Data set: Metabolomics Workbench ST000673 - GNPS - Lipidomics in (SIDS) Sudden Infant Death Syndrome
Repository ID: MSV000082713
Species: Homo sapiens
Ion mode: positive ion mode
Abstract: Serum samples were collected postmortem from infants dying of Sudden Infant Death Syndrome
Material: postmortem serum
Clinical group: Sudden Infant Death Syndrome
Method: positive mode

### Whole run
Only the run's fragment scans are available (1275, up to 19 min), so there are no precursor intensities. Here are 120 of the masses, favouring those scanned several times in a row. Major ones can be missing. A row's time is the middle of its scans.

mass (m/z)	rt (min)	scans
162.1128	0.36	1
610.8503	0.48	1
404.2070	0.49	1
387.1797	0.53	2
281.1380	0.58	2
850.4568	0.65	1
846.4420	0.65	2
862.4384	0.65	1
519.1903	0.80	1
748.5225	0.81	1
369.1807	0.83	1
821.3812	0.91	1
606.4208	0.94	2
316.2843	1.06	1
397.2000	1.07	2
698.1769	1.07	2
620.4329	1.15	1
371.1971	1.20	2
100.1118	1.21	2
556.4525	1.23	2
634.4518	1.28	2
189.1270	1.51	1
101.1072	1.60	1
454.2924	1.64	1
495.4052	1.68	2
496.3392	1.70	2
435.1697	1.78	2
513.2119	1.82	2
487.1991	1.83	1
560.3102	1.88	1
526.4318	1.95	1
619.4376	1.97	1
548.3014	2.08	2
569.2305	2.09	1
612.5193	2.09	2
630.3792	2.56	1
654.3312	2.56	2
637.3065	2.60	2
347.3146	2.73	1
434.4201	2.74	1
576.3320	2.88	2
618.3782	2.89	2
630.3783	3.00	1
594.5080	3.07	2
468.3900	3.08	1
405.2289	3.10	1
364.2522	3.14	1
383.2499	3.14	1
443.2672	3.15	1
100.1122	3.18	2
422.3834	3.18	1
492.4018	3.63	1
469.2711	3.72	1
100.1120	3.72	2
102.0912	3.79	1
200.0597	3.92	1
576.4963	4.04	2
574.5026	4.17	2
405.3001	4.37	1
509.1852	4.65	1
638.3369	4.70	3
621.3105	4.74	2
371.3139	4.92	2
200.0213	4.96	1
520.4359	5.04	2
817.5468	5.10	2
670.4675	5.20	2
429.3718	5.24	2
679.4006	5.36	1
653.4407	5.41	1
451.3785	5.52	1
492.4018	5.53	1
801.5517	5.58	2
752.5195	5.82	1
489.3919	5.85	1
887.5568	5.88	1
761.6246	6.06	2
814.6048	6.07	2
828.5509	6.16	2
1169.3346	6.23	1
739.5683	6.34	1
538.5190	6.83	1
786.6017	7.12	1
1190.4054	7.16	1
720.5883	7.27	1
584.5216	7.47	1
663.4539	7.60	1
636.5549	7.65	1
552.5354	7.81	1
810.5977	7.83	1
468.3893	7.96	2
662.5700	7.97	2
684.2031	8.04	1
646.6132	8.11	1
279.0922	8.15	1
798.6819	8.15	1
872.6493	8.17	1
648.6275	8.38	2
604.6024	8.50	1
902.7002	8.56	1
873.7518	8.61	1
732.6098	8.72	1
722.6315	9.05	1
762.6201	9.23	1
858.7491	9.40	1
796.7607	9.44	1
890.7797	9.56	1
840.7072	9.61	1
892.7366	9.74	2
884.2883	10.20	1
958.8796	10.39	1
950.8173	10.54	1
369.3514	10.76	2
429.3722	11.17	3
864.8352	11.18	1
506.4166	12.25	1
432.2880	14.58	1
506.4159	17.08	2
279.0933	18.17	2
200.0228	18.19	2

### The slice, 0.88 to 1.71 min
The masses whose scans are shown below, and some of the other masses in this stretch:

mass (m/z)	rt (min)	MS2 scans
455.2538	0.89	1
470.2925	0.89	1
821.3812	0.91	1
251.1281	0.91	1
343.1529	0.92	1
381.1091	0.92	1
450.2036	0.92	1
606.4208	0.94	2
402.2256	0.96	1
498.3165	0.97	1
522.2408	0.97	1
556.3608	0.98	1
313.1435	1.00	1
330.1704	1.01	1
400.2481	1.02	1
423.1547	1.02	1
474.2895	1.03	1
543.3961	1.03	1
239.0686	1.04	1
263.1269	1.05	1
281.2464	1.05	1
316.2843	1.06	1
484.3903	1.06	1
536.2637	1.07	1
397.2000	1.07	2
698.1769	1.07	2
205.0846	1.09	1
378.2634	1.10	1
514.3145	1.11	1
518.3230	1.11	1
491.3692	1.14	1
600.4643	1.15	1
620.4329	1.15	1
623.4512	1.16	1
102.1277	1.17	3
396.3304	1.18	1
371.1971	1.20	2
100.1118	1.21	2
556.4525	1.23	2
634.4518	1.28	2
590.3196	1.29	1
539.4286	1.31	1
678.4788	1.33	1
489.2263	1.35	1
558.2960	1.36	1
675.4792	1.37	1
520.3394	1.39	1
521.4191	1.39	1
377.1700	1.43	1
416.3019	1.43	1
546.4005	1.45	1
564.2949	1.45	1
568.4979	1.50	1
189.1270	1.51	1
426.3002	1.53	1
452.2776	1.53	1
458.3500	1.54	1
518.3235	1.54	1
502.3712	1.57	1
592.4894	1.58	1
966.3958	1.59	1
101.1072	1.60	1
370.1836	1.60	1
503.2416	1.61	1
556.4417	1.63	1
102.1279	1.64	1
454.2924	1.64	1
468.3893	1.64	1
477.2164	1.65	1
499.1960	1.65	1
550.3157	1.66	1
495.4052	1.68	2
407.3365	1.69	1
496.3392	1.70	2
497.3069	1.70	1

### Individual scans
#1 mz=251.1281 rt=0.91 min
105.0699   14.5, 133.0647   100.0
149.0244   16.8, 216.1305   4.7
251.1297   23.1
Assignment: C14H19O4+; most likely C14H18O4 as [M+H]+. No structure assigned. Estimated probability 0.81.
Peak formulas, by exact mass:
- m/z 105.0699 C8H9+ loss of C6H10O4
- m/z 133.0647 C9H9O+ loss of C5H10O3
- m/z 149.0244 C8H5O3+ loss of C6H14O
- m/z 251.1297 C14H19O4+ (precursor)

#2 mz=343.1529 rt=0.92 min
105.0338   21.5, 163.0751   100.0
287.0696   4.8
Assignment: [M+H]+ of C20H22O5; best candidate, uncertain: Di(propylene glycol) dibenzoate, CC(COCC(C)OC(=O)c1ccccc1)OC(=O)c1ccccc1. Estimated probability 0.68. Class: Benzene and substituted derivatives.
Structure candidates for C20H22O5 [M+H]+, most likely first:
- Di(propylene glycol) dibenzoate, CC(COCC(C)OC(=O)c1ccccc1)OC(=O)c1ccccc1 (68%)
- 2-(2-benzoyloxypropoxy)propyl benzoate, CC(COC(=O)c1ccccc1)OCC(C)OC(=O)c1ccccc1 (9%)
- 3-(3-benzoyloxypropoxy)propyl benzoate, O=C(OCCCOCCCOC(=O)c1ccccc1)c1ccccc1 (8%)
- 2-(1-benzoyloxypropan-2-yloxy)propyl benzoate, CC(COC(=O)c1ccccc1)OC(C)COC(=O)c1ccccc1 (8%)
- not listed (7%)
Peak formulas, by exact mass:
- m/z 105.0338 C7H5O+
- m/z 163.0751 C10H11O2+ loss of C10H12O3

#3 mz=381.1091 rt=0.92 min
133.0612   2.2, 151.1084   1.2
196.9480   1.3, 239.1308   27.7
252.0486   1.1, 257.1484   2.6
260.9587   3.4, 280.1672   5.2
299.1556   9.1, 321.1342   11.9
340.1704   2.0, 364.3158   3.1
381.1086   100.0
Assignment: Elutes with scan 2, and together they fit one molecule, C20H22O5, as [M+H]+ there and [M+K]+ here. The ion is then C20H22KO5+.

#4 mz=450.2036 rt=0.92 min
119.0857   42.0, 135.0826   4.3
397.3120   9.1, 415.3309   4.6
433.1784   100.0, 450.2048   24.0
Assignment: Mass differences fit NH3 to 433.1784. Small ions: 119.0857 C9H11+. Candidate ion formulas, none certain: C26H32N3S2+ 0.37; C20H33N3NaO5S+ 0.18; C22H32N3O5S+ 0.14. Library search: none.

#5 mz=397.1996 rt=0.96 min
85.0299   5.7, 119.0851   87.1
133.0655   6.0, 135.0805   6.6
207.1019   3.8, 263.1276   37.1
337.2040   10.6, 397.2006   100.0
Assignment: Composition C24H29O5+; not identified further. Estimated probability 0.94.
Structure candidates for C24H30O6 [M+H-H2O]+, most likely first:
- Dimethyldibenzylidene sorbitol, Cc1ccc(C2OC3COC(c4ccc(C)c(C)c4)OC3C(C(O)CO)O2)cc1C (21%)
- Cc1ccc(C)c(C2OC3COC(c4cc(C)ccc4C)OC3C(C(O)CO)O2)c1 (4%)
- not listed (75%)
Peak formulas, by exact mass:
- m/z 119.0851 C9H11+
- m/z 133.0655 C9H9O+
- m/z 135.0805 C9H11O+
- m/z 207.1019 C12H15O3+ loss of C12H14O2
- m/z 263.1276 C15H19O4+ loss of C9H10O
- m/z 397.2006 C24H29O5+ (precursor)

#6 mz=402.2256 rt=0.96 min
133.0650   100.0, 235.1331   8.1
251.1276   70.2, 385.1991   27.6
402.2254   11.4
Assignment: Tentative composition C23H32NO5+. Estimated probability 0.67.
Peak formulas, by exact mass:
- m/z 133.0650 C9H9O+
- m/z 235.1331 C14H19O3+ loss of C9H13NO2
- m/z 251.1276 C14H19O4+ loss of C9H13NO
- m/z 385.1991 C23H29O5+ loss of NH3
- m/z 402.2254 C23H32NO5+ (precursor)

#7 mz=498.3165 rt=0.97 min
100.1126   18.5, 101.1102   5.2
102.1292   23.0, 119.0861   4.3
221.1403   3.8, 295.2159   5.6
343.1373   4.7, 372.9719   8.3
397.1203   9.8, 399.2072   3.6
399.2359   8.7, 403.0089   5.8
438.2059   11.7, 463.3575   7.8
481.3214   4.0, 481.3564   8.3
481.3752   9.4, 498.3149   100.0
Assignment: Small ions: 119.0861 C9H11+, 100.1126 C6H14N+. Formula: undetermined. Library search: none.

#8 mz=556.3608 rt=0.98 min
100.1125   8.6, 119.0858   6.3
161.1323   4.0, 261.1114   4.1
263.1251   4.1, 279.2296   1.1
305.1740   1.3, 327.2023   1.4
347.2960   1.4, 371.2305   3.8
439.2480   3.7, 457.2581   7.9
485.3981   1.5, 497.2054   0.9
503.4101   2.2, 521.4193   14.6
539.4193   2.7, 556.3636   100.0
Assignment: Small ions: 161.1323 C12H17+, 119.0858 C9H11+, 100.1125 C6H14N+. Formula: undetermined. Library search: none.

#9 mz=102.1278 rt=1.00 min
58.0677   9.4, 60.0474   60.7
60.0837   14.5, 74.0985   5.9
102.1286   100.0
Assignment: Tentative composition C6H16N+.

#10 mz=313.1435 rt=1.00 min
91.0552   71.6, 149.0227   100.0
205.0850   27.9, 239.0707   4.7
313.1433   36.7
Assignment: Composition C19H21O4+; not identified further. Estimated probability 1.00.
Peak formulas, by exact mass:
- m/z 91.0552 C7H7+
- m/z 149.0227 C8H5O3+ loss of C11H16O
- m/z 205.0850 C12H13O3+ loss of C7H8O
- m/z 239.0707 C15H11O3+ loss of C4H10O
- m/z 313.1433 C19H21O4+ (precursor)

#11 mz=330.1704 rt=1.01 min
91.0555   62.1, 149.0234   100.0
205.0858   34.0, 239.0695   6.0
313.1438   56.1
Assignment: [M+NH4]+ of C19H20O4: Benzyl butyl phthalate, CCCCOC(=O)c1ccccc1C(=O)OCc1ccccc1, or an isomer much like it. Estimated probability 0.99.
Peak formulas, by exact mass:
- m/z 149.0234 C8H5O3+ loss of C11H19NO
- m/z 205.0858 C12H13O3+ loss of C7H11NO
- m/z 313.1438 C19H21O4+ loss of NH3

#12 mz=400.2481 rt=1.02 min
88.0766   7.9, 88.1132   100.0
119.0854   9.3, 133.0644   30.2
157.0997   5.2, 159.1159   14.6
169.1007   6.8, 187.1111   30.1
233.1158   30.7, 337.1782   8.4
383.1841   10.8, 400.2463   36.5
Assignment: Small ions: 169.1007 C13H13+, 119.0854 C9H11+, 88.1132 C5H14N+, 88.0766 C4H10NO+. Formula: undetermined. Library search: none.

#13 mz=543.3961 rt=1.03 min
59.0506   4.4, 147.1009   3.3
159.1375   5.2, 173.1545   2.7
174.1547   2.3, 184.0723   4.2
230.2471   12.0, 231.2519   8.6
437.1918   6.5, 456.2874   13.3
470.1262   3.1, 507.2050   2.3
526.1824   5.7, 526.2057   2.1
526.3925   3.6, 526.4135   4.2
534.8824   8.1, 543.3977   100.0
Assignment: Small ions: 173.1545 C10H21O2+. Formula: undetermined. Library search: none.

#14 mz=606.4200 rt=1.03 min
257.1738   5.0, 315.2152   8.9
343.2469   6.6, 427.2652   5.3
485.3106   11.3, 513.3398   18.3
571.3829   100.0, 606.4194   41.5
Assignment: C31H60NO10+; most likely C31H56O10 as [M+NH4]+. No structure assigned. Estimated probability 0.74.
Peak formulas, by exact mass:
- m/z 257.1738 C14H25O4+
- m/z 315.2152 C17H31O5+
- m/z 343.2469 C19H35O5+
- m/z 513.3398 C28H49O8+
- m/z 571.3829 C31H55O9+ loss of H2O + NH3
- m/z 606.4194 C31H60NO10+ (precursor)

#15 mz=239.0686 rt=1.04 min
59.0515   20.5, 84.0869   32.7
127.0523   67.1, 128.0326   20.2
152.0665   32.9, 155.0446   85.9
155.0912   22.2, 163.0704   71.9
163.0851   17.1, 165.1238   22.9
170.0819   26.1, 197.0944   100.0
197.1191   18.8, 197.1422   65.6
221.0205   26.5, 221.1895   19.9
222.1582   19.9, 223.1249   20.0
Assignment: Formula: undetermined. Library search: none.

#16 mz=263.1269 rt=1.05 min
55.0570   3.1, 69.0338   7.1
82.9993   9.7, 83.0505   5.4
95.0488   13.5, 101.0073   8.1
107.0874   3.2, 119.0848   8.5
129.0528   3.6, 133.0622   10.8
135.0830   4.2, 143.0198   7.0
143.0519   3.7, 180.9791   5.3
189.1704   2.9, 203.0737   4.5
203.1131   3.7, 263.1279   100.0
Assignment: Tentative composition C15H19O4+.

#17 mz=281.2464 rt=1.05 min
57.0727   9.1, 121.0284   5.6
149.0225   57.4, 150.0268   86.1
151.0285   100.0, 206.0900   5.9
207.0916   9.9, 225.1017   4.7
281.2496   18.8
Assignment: Composition C18H33O2+; not identified further. A better scan would help confirm this. Some main peaks are unassigned, so the spectrum may be mixed.

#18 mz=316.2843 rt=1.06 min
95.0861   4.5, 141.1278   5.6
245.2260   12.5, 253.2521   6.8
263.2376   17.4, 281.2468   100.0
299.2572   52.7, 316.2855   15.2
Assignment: C18H38NO3+; most likely C18H34O3 as [M+NH4]+. No structure assigned. Estimated probability 0.98.
Structure candidates for C18H34O3 [M+NH4]+, most likely first:
- 10-Oxooctadecanoic acid, CCCCCCCCC(=O)CCCCCCCCC(=O)O (19%)
- FA 18:1+1O, CCCCCCCCC1OC1CCCCCCCC(=O)O (13%)
- 9-Oxooctadecanoic acid, CCCCCCCCCC(=O)CCCCCCCC(=O)O (10%)
- 8-oxo-octadecanoic acid, CCCCCCCCCCC(=O)CCCCCCC(=O)O (3%)
- 12-Oxooctadecanoic acid, CCCCCCC(=O)CCCCCCCCCCC(=O)O (3%)
- not listed (52%)
Peak formulas, by exact mass:
- m/z 95.0861 C7H11+
- m/z 141.1278 C9H17O+ loss of C9H21NO2
- m/z 245.2260 C18H29+
- m/z 253.2521 C17H33O+ loss of CH5NO2
- m/z 263.2376 C18H31O+ loss of 2 H2O + NH3
- m/z 281.2468 C18H33O2+ loss of H2O + NH3
- m/z 299.2572 C18H35O3+ loss of NH3
- m/z 316.2855 C18H38NO3+ (precursor)

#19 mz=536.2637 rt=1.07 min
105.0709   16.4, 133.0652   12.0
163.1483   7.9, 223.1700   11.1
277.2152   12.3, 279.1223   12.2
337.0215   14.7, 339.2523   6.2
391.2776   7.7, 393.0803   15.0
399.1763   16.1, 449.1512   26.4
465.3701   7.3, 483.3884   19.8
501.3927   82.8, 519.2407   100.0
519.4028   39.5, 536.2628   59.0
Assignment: Small ions: 163.1483 C12H19+, 105.0709 C8H9+. Formula: undetermined. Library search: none.

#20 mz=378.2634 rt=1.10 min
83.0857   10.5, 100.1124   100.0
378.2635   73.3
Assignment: C22H36NO4+; most likely C22H35NO4 as [M+H]+. No structure assigned. Estimated probability 0.90. Class: Benzene and substituted derivatives.
Peak formulas, by exact mass:
- m/z 83.0857 C6H11+
- m/z 100.1124 C6H14N+
- m/z 378.2635 C22H36NO4+ (precursor)

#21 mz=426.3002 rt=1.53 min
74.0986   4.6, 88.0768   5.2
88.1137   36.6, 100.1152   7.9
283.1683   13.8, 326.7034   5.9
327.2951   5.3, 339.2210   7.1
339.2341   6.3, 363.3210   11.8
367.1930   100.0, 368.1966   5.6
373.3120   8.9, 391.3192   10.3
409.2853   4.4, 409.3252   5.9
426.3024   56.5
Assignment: Tentative composition C27H40NO3+.

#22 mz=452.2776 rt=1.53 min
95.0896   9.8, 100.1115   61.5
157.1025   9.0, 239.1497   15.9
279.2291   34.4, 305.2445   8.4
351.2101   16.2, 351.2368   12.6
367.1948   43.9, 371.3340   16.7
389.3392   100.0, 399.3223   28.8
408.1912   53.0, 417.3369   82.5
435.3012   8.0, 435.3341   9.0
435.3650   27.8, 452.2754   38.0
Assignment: Small ions: 100.1115 C6H14N+. Formula: undetermined. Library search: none.

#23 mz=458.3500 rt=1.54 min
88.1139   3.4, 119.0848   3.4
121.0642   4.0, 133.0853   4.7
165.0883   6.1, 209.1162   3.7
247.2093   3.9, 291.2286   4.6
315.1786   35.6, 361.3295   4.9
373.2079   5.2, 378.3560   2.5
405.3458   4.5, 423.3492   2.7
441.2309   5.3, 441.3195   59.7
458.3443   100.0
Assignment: Small ions: 119.0848 C9H11+. Candidate ion formulas, none certain: C25H48NO6+ 0.29. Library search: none.

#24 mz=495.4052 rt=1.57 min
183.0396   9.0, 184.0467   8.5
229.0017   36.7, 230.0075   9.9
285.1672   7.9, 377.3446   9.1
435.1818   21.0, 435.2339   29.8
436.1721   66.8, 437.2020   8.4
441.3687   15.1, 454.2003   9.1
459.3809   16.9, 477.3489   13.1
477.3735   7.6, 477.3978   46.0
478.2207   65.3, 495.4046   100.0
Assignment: Tentative composition C30H55O5+. A better scan would help confirm this.

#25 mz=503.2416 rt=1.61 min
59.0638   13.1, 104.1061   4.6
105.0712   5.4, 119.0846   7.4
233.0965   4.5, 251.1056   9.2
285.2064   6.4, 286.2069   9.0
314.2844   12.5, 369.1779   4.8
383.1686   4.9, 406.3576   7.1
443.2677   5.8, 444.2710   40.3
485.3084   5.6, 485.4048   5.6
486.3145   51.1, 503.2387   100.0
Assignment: Small ions: 104.1061 C5H14NO+. Formula: undetermined. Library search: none.

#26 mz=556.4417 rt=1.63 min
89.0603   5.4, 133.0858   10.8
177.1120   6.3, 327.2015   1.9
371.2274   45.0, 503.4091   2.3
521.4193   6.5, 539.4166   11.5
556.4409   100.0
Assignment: Tentatively Octaethylene glycol monododecyl ether, CCCCCCCCCCCCOCCOCCOCCOCCOCCOCCOCCOCCO or a related isomer (C28H58O9, [M+NH4]+). Estimated probability 0.59.
Peak formulas, by exact mass:
- m/z 89.0603 C4H9O2+
- m/z 133.0858 C6H13O3+
- m/z 177.1120 C8H17O4+
- m/z 327.2015 C14H31O8+
- m/z 371.2274 C16H35O9+ loss of C12H27N
- m/z 539.4166 C28H59O9+ loss of NH3
- m/z 556.4409 C28H62NO9+ (precursor)

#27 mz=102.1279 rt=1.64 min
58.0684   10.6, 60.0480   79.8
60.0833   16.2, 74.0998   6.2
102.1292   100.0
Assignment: Tentative composition C6H16N+.

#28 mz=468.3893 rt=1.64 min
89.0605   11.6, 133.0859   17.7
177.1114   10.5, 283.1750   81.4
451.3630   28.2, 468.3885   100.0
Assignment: Tentatively Hexaethylene glycol monododecyl ether, CCCCCCCCCCCCOCCOCCOCCOCCOCCOCCO or a related isomer (C24H50O7, [M+NH4]+). Estimated probability 0.51.
Structure candidates for C24H50O7 [M+NH4]+, most likely first:
- Hexaethylene glycol monododecyl ether, CCCCCCCCCCCCOCCOCCOCCOCCOCCOCCO (27%)
- CCCCCCCCCCC(C)OCCOCCOCCOCCOCCOCCO (in silico) (4%)
- CCCCCCCC(CCCC)OCCOCCOCCOCCOCCOCCO (3%)
- not listed (66%)
Peak formulas, by exact mass:
- m/z 283.1750 C12H27O7+ loss of C12H27N
- m/z 451.3630 C24H51O7+ loss of NH3
- m/z 468.3885 C24H54NO7+ (precursor)

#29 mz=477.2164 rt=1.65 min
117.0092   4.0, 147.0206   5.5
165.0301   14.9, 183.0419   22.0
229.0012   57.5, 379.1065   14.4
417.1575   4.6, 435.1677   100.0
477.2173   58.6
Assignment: Tentative composition C22H39O7P2+. Estimated probability 0.74. Class: Benzene and substituted derivatives.
Peak formulas, by exact mass:
- m/z 147.0206 C5H8O3P+
- m/z 379.1065 C15H25O7P2+ loss of C7H14
- m/z 417.1575 C19H31O6P2+ loss of C3H8O
- m/z 435.1677 C19H33O7P2+ loss of C3H6
- m/z 477.2173 C22H39O7P2+ (precursor)

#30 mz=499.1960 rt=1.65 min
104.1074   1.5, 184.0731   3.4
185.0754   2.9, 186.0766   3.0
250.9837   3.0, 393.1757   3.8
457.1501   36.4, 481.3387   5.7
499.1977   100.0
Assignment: Tentative composition C22H38NaO7P2+. Another ion of the same compound would help confirm this. Estimated probability 0.68.
Peak formulas, by exact mass:
- m/z 250.9837 C5H10NaO6P2+
- m/z 393.1757 C21H31O3P2+
- m/z 457.1501 C19H32NaO7P2+ loss of C3H6
- m/z 499.1977 C22H38NaO7P2+ (precursor)

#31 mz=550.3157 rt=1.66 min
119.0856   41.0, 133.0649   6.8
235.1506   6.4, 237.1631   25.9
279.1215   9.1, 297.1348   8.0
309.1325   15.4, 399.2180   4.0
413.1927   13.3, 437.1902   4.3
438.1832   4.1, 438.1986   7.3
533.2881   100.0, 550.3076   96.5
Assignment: Mass differences fit NH3 to 533.2881. Small ions: 119.0856 C9H11+. Candidate ion formulas, none certain: C34H42F2NO3+ 0.13. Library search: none.

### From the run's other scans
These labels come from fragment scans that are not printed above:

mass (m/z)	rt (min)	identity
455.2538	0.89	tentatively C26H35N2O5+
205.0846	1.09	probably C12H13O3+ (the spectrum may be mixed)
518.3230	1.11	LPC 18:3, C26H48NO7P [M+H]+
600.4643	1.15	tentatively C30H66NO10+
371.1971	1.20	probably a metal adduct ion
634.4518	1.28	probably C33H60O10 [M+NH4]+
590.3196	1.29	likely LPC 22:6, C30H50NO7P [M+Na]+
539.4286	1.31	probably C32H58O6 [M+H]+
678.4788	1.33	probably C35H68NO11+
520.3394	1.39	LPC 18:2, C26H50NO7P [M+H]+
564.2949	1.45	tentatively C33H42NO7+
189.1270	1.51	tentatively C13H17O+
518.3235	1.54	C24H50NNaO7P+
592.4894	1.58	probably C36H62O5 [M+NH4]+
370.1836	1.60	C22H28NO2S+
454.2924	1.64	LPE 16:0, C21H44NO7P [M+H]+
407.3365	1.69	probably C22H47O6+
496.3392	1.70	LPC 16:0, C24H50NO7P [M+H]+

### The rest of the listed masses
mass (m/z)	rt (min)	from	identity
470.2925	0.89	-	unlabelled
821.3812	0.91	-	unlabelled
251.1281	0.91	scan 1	probably C14H18O4 [M+H]+
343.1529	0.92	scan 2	tentatively Di(propylene glycol) dibenzoate, C20H22O5 [M+H]+, usually a lab contaminant
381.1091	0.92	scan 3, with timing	probably [M+K]+ of the molecule that gives 343.1529 (tentatively Di(propylene glycol) dibenzoate), usually a lab contaminant
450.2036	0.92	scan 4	unlabelled
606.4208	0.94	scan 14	probably C31H56O10 [M+NH4]+
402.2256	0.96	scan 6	tentatively C23H32NO5+
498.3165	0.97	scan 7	unlabelled
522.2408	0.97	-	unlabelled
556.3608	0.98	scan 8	unlabelled
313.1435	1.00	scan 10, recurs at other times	C19H21O4+ (perhaps background, or a peak's tail)
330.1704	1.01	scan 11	Benzyl butyl phthalate or an isomer, C19H20O4 [M+NH4]+, usually a lab contaminant
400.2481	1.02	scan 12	unlabelled
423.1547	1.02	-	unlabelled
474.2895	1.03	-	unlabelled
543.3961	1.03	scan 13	unlabelled
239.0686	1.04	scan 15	unlabelled
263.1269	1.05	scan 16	tentatively C15H19O4+
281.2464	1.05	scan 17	probably C18H33O2+ (the spectrum may be mixed)
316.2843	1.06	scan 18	probably C18H34O3 [M+NH4]+
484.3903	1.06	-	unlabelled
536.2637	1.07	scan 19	unlabelled
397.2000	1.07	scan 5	C24H29O5+
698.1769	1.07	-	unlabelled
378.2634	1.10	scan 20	probably C22H35NO4 [M+H]+
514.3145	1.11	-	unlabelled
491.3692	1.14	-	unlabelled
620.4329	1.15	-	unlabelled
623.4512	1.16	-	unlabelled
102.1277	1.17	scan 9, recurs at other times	tentatively C6H16N+ (perhaps background, or a peak's tail)
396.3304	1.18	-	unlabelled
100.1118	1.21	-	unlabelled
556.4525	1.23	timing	probably [M+NH4]+ of the molecule that gives 539.4286 (C32H58O6)
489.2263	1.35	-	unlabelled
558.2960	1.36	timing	probably [M+K]+ of the molecule that gives 520.3394 (LPC 18:2)
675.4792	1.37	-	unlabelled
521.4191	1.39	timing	probably [M+H-H2O]+ of the molecule that gives 539.4286 (C32H58O6)
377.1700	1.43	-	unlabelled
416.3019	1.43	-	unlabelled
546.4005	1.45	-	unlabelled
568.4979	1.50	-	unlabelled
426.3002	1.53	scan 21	tentatively C27H40NO3+
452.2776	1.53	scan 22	unlabelled
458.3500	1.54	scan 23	unlabelled
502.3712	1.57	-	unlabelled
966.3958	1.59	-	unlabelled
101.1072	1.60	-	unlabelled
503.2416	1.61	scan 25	unlabelled
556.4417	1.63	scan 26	tentatively Octaethylene glycol monododecyl ether or an isomer, C28H58O9 [M+NH4]+, usually a lab contaminant
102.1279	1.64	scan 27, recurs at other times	tentatively C6H16N+ (perhaps background, or a peak's tail)
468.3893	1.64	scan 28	tentatively Hexaethylene glycol monododecyl ether or an isomer, C24H50O7 [M+NH4]+, usually a lab contaminant
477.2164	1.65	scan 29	tentatively C22H39O7P2+
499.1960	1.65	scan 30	tentatively C22H38NaO7P2+
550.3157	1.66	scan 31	unlabelled
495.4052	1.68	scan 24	tentatively C30H55O5+
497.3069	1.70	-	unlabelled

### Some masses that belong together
- At 0.92 min, 2 masses probably come from one molecule, tentatively Di(propylene glycol) dibenzoate (C20H22O5), usually a lab contaminant: 343.1529 [M+H]+ and 381.1091 [M+K]+.
- At 1.31 min, 3 masses probably come from one molecule, C32H58O6: 539.4286 [M+H]+, 556.4525 [M+NH4]+ and 521.4191 [M+H-H2O]+.
- At 1.39 min, 2 masses probably come from one molecule, LPC 18:2 (C26H50NO7P): 520.3394 [M+H]+ and 558.2960 [M+K]+.